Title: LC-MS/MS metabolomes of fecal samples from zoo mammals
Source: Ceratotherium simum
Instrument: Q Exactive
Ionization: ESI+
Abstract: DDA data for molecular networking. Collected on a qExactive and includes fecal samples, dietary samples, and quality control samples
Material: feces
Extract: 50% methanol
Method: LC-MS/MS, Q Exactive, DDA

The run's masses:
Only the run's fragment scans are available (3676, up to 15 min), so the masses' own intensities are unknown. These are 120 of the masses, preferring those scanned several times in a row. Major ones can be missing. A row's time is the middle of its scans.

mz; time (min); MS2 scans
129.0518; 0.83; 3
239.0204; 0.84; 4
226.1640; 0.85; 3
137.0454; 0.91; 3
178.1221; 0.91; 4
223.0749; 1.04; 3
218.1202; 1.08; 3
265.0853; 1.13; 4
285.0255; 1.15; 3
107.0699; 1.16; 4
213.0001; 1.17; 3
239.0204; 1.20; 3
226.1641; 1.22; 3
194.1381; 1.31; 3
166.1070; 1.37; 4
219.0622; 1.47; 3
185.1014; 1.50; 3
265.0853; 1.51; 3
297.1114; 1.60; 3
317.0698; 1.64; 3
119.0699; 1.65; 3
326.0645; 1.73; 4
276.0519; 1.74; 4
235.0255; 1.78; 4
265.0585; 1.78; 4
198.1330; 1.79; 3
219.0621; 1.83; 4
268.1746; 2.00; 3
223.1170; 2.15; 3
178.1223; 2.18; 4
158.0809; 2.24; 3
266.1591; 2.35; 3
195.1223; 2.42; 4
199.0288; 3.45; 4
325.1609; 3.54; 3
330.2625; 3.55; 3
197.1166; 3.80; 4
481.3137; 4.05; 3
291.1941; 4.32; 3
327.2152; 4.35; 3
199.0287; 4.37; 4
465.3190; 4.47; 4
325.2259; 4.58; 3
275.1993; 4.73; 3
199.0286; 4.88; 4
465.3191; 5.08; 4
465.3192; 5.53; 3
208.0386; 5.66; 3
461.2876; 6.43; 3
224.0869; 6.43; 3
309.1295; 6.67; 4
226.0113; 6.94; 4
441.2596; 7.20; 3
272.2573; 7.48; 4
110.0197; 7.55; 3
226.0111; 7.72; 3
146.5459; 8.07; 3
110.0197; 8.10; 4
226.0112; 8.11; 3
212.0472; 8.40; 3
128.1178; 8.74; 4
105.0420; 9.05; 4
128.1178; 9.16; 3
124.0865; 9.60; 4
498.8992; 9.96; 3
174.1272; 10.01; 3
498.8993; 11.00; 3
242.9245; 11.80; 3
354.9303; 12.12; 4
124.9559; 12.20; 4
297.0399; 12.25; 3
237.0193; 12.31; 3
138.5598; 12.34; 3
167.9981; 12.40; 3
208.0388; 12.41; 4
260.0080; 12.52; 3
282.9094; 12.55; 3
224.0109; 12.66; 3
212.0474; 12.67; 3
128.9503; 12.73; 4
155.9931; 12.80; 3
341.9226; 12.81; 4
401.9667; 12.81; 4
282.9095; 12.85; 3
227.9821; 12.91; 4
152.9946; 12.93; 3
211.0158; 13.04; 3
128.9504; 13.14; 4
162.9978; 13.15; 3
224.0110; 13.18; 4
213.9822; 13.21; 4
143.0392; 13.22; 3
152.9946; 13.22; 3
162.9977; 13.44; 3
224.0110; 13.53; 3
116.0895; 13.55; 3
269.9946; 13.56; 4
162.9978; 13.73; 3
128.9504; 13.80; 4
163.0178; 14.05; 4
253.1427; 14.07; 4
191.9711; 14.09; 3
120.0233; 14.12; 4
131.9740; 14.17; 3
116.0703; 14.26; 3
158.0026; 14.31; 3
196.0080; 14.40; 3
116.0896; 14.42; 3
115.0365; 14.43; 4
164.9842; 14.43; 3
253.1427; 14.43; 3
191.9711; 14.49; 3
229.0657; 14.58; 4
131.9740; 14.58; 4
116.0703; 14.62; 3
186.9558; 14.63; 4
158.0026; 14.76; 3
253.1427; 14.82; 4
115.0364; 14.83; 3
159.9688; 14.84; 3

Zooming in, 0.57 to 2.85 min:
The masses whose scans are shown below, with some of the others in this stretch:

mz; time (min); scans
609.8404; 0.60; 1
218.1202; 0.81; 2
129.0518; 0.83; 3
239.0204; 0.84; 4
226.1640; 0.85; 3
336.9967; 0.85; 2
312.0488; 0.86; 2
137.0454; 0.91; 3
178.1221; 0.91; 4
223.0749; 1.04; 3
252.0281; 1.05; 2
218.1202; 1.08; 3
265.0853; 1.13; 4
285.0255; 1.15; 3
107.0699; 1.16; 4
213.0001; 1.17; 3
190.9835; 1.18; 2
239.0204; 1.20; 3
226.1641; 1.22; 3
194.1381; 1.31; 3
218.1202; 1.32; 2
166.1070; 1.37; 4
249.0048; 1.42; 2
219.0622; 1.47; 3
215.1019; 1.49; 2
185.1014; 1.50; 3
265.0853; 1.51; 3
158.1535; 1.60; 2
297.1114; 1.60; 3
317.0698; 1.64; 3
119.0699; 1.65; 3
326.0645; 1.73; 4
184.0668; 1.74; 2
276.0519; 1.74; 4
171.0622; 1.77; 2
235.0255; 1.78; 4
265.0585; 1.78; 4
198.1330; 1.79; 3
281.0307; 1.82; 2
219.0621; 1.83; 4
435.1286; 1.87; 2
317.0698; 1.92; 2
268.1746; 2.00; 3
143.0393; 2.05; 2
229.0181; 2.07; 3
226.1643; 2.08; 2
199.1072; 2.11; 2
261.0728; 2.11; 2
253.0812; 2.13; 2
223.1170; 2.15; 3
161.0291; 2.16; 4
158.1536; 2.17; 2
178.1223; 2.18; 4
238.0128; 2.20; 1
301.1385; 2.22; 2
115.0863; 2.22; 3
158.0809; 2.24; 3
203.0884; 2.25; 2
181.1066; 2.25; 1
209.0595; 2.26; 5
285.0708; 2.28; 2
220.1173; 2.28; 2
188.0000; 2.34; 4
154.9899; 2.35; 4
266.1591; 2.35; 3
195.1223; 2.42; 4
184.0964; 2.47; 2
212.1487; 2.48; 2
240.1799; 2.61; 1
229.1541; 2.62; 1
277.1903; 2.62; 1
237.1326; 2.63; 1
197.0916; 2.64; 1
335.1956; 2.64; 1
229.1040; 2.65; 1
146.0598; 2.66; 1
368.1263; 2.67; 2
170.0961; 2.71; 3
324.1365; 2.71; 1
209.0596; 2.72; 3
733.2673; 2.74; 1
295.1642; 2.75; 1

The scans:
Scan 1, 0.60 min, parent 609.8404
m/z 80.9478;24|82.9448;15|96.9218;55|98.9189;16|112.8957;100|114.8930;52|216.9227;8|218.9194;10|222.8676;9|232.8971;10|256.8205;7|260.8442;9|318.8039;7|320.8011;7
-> Likely inorganic or metal-containing ion. Confidence 0.65.

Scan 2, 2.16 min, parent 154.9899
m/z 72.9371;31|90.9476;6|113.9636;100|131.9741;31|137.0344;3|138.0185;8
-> Likely inorganic or metal-containing ion. Confidence 0.80.

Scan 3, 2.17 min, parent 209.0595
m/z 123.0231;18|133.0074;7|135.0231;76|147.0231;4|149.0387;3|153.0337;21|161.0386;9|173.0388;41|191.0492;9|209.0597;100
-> Neutral losses: H2O to 191.0492, 2 H2O to 173.0388. Tentative formulas, best first: C14H9O2+ 0.88. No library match.

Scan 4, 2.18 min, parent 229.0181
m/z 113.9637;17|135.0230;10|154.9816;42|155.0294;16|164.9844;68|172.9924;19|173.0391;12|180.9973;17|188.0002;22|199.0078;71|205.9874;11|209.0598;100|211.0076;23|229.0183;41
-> Reads as iron adduct ion (FeC5H17O4S+). This scan alone may not settle the call. Confidence 0.87.

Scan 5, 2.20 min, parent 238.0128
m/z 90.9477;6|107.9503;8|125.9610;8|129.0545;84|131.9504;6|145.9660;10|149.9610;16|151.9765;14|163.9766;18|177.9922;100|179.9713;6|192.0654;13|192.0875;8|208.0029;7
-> Likely inorganic or metal-containing ion. Confidence 0.80.

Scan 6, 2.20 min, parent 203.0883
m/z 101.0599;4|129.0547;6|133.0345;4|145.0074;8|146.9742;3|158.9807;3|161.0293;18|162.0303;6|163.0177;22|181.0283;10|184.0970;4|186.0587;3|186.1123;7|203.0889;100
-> Ion formula C7H16NaO5+; adduct and structure open. This ion alone may not settle the call.

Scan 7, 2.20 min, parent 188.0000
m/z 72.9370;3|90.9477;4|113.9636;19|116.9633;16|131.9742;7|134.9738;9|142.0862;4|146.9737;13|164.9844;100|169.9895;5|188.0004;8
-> Likely inorganic or metal-containing ion. Confidence 0.80.

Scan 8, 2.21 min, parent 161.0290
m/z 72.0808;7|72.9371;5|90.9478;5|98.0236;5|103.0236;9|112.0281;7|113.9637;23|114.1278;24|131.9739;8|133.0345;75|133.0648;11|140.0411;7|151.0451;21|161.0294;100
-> Neutral losses: CO to 133.0345. No confident formula. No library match.

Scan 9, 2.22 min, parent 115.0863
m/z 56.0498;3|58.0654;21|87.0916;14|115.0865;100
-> Tentatively 1,3-Dimethyl-2-imidazolidinone, CN1CCN(C)C1=O (C5H10N2O, [M+H]+). Confidence 0.68.
Chance of each structure for C5H10N2O [M+H]+: 0.68 1,3-Dimethyl-2-imidazolidinone, CN1CCN(C)C1=O; 0.07 1-methylpiperazin-2-one, CN1CCNCC1=O; 0.25 not listed
Annotated peaks: 115.0865: C5H11N2O+ (precursor); 87.0916: C4H11N2+; 58.0654: C3H8N+; 56.0498: C3H6N+

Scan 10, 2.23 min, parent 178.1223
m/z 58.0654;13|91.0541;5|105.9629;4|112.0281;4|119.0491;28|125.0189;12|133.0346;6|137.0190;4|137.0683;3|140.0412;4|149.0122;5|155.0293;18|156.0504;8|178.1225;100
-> Ion formula probably C11H16NO+.

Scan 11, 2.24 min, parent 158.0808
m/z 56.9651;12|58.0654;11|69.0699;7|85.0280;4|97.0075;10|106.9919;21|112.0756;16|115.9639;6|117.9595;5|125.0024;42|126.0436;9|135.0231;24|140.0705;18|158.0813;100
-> Ion formula C7H12NO3+; adduct and structure open. This scan alone may not settle the call.

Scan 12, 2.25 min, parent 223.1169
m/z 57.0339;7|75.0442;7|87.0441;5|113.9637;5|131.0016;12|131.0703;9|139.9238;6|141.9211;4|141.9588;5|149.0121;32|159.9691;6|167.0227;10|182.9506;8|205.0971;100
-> Ion formula probably C9H19O6+. This ion alone may not settle the call. Some main peaks are unassigned, so the spectrum may be mixed.

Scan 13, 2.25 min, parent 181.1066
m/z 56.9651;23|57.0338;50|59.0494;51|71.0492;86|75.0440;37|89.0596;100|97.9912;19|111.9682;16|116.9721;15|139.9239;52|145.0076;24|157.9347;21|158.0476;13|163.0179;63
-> Ion C7H17O5+, likely [M+H]+ of C7H16O5; structure open. This scan alone may not settle the call. Confidence 0.79.
Annotated peaks: 89.0596: C4H9O2+; 75.0440: C3H7O2+; 71.0492: C4H7O+; 59.0494: C3H7O+; 57.0338: C3H5O+

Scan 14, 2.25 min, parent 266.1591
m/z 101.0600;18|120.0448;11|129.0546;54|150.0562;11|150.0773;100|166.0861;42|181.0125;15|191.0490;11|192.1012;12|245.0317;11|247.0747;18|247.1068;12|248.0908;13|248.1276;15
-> Ion formula probably C11H24NO6+. This spectrum alone may not be enough to confirm it.

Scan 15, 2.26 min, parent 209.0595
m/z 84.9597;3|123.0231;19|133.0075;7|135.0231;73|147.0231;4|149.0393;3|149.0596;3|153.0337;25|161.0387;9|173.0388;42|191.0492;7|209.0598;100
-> Neutral losses: H2O to 191.0492, 2 H2O to 173.0388. Tentative formulas, best first: C14H9O2+ 0.86. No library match.

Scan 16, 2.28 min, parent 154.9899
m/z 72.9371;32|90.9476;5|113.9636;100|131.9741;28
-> Likely inorganic or metal-containing ion. Confidence 0.80.

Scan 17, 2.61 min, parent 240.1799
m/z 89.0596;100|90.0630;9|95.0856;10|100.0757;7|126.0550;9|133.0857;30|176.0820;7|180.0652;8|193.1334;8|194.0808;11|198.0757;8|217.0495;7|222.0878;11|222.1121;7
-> Ion formula probably C10H26NO5+. Confidence 0.66.
Chance of each structure for C10H22O5 [M+NH4]+: 0.48 3,6,9,12-Tetraoxatetradecan-1-ol, CCOCCOCCOCCOCCO; 0.52 not listed
Annotated peaks: 95.0856: C7H11+; 89.0596: C4H9O2+

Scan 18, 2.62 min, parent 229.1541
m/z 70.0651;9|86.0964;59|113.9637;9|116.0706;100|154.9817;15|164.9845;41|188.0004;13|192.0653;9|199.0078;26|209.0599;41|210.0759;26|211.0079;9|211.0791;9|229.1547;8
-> Ion C11H21N2O3+, likely [M+H]+ of C11H20N2O3; structure open.

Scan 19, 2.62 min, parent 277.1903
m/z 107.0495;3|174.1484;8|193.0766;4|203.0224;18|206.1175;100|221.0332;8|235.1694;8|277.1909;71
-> Ion C16H25N2O2+, likely [M+H]+ of C16H24N2O2; structure open. Confidence 0.86.
Chance of each structure for C16H24N2O2 [M+H]+: 0.21 O=C(CCc1ccc(O)cc1)NCCCN1CCCC1 (in silico); 0.79 not listed
Annotated peaks: 277.1909: C16H25N2O2+ (precursor); 235.1694: C15H23O2+; 206.1175: C12H16NO2+; 174.1484: C9H20NO2+

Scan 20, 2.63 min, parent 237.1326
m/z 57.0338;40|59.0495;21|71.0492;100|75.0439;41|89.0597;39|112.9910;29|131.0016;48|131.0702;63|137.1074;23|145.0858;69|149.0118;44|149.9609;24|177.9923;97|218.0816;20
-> Ion formula probably C10H21O6+. Confidence 0.88.
Chance of each structure for C10H20O6 [M+H]+: 0.07 COCC1OC(O)C(OC)C(OC)C1OC; 0.05 2,3,5-trimethoxy-6-(methoxymethyl)oxan-4-ol, COCC1OC(OC)C(OC)C(O)C1OC; 0.04 [1-(2,3-dihydroxypropoxy)-3-hydroxypropan-2-yl] butanoate, CCCC(=O)OC(CO)COCC(O)CO; 0.84 not listed
Annotated peaks: 145.0858: C7H13O3+; 131.0702: C6H11O3+; 89.0597: C4H9O2+; 75.0439: C3H7O2+; 71.0492: C4H7O+; 59.0495: C3H7O+; 57.0338: C3H5O+

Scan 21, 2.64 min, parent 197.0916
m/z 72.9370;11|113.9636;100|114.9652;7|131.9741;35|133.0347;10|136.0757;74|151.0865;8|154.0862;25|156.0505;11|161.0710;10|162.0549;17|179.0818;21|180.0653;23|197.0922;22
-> Ion formula probably C9H13N2O3+. May be an in-source fragment. Confidence 0.77.
Annotated peaks: 197.0922: C9H13N2O3+ (precursor); 180.0653: C9H10NO3+; 179.0818: C9H11N2O2+; 162.0549: C9H8NO2+; 161.0710: C9H9N2O+; 154.0862: C8H12NO2+; 151.0865: C8H11N2O+; 136.0757: C8H10NO+

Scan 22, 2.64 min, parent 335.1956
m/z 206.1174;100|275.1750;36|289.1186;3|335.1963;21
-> Neutral losses: C2H4O2 to 275.1750. Tentative formulas, best first: C18H27N2O4+ 0.88. Top candidate: [M+H]+ of C18H26N2O4. Assuming C18H27N2O4+: peaks explained: 275.1750 C16H23N2O2+, 206.1174 C12H16NO2+. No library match.

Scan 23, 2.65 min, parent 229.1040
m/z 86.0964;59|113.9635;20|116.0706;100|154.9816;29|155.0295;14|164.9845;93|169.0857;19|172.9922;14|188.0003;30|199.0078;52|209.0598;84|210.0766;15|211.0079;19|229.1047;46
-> By mass alone: 86.0964 C5H12N+. Commonly read as 86.0964 (leucine or isoleucine immonium), though other structures fit. No confident formula. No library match.

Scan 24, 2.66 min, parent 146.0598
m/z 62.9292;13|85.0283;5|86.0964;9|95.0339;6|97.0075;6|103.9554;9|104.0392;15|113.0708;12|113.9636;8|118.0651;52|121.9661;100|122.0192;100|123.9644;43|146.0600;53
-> Ion formula C9H8NO+; adduct and structure open. This scan alone may not settle the call. Some main peaks are unassigned, so the spectrum may be mixed.

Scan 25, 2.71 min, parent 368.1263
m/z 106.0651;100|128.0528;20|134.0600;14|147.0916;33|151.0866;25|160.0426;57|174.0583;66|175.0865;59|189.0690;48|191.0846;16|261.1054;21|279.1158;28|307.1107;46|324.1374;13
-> Tentatively CC1(C)SC(C(NC(=O)C(N)c2ccccc2)C(=O)O)NC1C(=O)O or a related isomer (C16H21N3O5S, [M+H]+). Confidence 0.60. Likely class: Carboxylic acids and derivatives.
Annotated peaks: 324.1374: C15H22N3O3S+; 307.1107: C15H19N2O3S+; 279.1158: C14H19N2O2S+; 261.1054: C14H17N2OS+; 175.0865: C10H11N2O+; 174.0583: C7H12NO2S+; 160.0426: C6H10NO2S+; 151.0866: C8H11N2O+; 147.0916: C9H11N2+; 134.0600: C8H8NO+; 128.0528: C6H10NS+; 106.0651: C7H8N+

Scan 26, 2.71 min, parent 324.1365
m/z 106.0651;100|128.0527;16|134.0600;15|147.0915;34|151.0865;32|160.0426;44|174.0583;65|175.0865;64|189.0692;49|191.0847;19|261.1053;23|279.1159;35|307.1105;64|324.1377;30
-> Likely CC1(C)SC(CNC(=O)C(N)c2ccccc2)NC1C(=O)O (C15H21N3O3S, [M+H]+). Confidence 0.71. Likely class: Carboxylic acids and derivatives.
Chance of each structure for C15H21N3O3S [M+H]+: 0.71 CC1(C)SC(CNC(=O)C(N)c2ccccc2)NC1C(=O)O; 0.29 not listed
Annotated peaks: 324.1377: C15H22N3O3S+ (precursor); 307.1105: C15H19N2O3S+; 279.1159: C14H19N2O2S+; 261.1053: C14H17N2OS+; 191.0847: C7H15N2O2S+ from *NCC1NC(C(=O)O)C(C)(C)S1; 189.0692: C7H13N2O2S+ from *NCC1NC(C(=O)O)C(C)(C)S1; 175.0865: C10H11N2O+; 174.0583: C7H12NO2S+ from *CC1NC(C(=O)O)C(C)(C)S1; 160.0426: C6H10NO2S+ from *C1NC(C(=O)O)C(C)(C)S1; 151.0865: C8H11N2O+ from *NC(=O)C(N)c1ccccc1; 147.0915: C9H11N2+; 134.0600: C8H8NO+ from *C(=O)C(N)c1ccccc1; 128.0527: C6H10NS+; 106.0651: C7H8N+ from *C(N)c1ccccc1

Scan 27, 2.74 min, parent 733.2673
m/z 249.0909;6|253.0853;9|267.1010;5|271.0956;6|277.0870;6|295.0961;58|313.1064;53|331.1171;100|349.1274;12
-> Ion formula probably C36H45O16+. Confidence 0.73.
Chance of each structure for C18H22O8 [2M+H]+: 0.07 2-[[4-(2,4-dicarboxybutyl)phenyl]methyl]pentanedioic acid, O=C(O)CCC(Cc1ccc(CC(CCC(=O)O)C(=O)O)cc1)C(=O)O; 0.06 COc1cc(O)c2c(c1)C1=CC(O)(CC(O)CO)C(O)CC1(C)OC2=O (in silico); 0.03 3-[2,3,4-tris(2-carboxyethyl)phenyl]propanoic acid, O=C(O)CCc1ccc(CCC(=O)O)c(CCC(=O)O)c1CCC(=O)O; 0.84 not listed
Annotated peaks: 349.1274: C18H21O7+; 331.1171: C18H19O6+; 313.1064: C18H17O5+; 295.0961: C18H15O4+; 271.0956: C16H15O4+; 267.1010: C17H15O3+; 253.0853: C16H13O3+; 249.0909: C17H13O2+

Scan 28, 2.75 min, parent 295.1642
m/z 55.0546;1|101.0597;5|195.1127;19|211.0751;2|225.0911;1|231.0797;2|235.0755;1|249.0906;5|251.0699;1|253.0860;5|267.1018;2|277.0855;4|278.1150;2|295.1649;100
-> Ion formula C15H23N2O4+; adduct and structure open. This scan alone may not settle the call. Confidence 0.97.
Annotated peaks: 295.1649: C15H23N2O4+ (precursor); 195.1127: C10H15N2O2+; 101.0597: C5H9O2+; 55.0546: C4H7+

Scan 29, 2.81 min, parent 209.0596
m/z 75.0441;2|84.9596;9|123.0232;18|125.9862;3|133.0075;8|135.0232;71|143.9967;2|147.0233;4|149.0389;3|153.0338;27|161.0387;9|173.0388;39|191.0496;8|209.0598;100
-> Neutral losses: H2O to 191.0496, 2 H2O to 173.0388. Tentative formulas, best first: C14H9O2+ 0.78. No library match.

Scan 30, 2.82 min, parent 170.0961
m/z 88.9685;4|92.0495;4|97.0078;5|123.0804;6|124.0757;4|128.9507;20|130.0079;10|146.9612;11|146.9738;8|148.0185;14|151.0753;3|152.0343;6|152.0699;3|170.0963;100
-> Ion formula probably C12H12N+.

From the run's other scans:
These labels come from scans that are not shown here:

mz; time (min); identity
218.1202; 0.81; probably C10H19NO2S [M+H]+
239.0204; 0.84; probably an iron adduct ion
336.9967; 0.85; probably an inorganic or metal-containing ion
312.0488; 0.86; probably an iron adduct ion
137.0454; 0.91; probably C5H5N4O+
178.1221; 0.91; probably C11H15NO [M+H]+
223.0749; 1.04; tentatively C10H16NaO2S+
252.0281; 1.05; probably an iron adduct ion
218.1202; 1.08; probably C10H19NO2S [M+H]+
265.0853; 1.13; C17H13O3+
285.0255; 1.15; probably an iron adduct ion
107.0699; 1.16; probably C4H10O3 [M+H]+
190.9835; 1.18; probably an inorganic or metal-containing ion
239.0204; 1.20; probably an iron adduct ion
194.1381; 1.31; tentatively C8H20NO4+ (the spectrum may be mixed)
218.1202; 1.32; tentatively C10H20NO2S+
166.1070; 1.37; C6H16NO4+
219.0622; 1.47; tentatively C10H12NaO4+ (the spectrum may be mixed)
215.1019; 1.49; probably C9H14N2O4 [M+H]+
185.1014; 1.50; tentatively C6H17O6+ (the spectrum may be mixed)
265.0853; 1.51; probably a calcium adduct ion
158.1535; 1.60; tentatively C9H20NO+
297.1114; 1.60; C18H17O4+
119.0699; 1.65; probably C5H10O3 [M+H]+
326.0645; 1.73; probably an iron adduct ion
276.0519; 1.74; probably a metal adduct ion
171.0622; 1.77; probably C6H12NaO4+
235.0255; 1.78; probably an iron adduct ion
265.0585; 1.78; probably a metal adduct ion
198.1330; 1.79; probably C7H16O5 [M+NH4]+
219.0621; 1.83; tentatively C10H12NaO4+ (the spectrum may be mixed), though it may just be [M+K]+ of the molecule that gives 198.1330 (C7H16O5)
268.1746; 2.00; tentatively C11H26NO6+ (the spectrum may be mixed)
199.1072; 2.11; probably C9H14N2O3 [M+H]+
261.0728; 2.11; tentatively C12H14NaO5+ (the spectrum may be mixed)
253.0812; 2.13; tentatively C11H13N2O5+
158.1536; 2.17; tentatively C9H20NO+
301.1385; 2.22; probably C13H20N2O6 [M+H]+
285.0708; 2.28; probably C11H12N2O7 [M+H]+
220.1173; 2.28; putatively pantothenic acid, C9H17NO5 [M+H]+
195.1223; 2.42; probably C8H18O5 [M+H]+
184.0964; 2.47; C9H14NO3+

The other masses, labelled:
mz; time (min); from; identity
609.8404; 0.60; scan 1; probably an inorganic or metal-containing ion
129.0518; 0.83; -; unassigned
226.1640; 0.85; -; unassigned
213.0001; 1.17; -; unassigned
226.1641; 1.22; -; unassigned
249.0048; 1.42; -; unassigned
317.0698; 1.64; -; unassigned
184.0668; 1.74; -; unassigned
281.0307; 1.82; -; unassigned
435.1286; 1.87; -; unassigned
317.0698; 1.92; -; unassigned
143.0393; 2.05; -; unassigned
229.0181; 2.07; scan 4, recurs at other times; probably an iron adduct ion (perhaps background, or a peak's tail)
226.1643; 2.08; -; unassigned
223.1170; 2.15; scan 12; tentatively C9H19O6+ (the spectrum may be mixed)
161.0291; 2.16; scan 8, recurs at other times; unassigned (perhaps background, or a peak's tail)
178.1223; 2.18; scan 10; tentatively C11H16NO+
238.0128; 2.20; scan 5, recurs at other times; probably an inorganic or metal-containing ion (perhaps background, or a peak's tail)
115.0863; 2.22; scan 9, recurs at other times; tentatively 1,3-Dimethyl-2-imidazolidinone, C5H10N2O [M+H]+ (perhaps background, or a peak's tail)
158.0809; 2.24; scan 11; probably C7H12NO3+
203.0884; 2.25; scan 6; probably C7H16NaO5+
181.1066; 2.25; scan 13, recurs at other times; probably C7H16O5 [M+H]+ (perhaps background, or a peak's tail)
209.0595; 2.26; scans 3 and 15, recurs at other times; unassigned (perhaps background, or a peak's tail)
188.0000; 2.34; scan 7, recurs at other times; probably an inorganic or metal-containing ion (perhaps background, or a peak's tail)
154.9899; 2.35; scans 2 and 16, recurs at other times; probably an inorganic or metal-containing ion (perhaps background, or a peak's tail)
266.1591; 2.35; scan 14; tentatively C11H24NO6+
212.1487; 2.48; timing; probably [M+NH4]+ of the molecule that gives 195.1223 (C8H18O5)
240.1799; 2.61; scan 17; tentatively C10H26NO5+
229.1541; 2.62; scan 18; probably C11H20N2O3 [M+H]+
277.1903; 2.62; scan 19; probably C16H24N2O2 [M+H]+
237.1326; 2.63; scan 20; tentatively C10H21O6+
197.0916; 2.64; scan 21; tentatively C9H13N2O3+
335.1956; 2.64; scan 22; unassigned
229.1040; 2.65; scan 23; unassigned
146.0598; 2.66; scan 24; probably C9H8NO+ (the spectrum may be mixed)
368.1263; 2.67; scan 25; tentatively CC1(C)SC(C(NC(=O)C(N)c2ccccc2)C(=O)O)NC1C(=O)O or an isomer, C16H21N3O5S [M+H]+
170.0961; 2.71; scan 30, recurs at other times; tentatively C12H12N+ (perhaps background, or a peak's tail)
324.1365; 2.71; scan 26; likely CC1(C)SC(CNC(=O)C(N)c2ccccc2)NC1C(=O)O, C15H21N3O3S [M+H]+
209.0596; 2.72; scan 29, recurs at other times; unassigned (perhaps background, or a peak's tail)
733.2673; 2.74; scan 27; tentatively C36H45O16+
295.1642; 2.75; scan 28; probably C15H23N2O4+

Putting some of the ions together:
- At 2.42 min, 2 masses probably come from one molecule, C8H18O5: 195.1223 [M+H]+ and 212.1487 [M+NH4]+.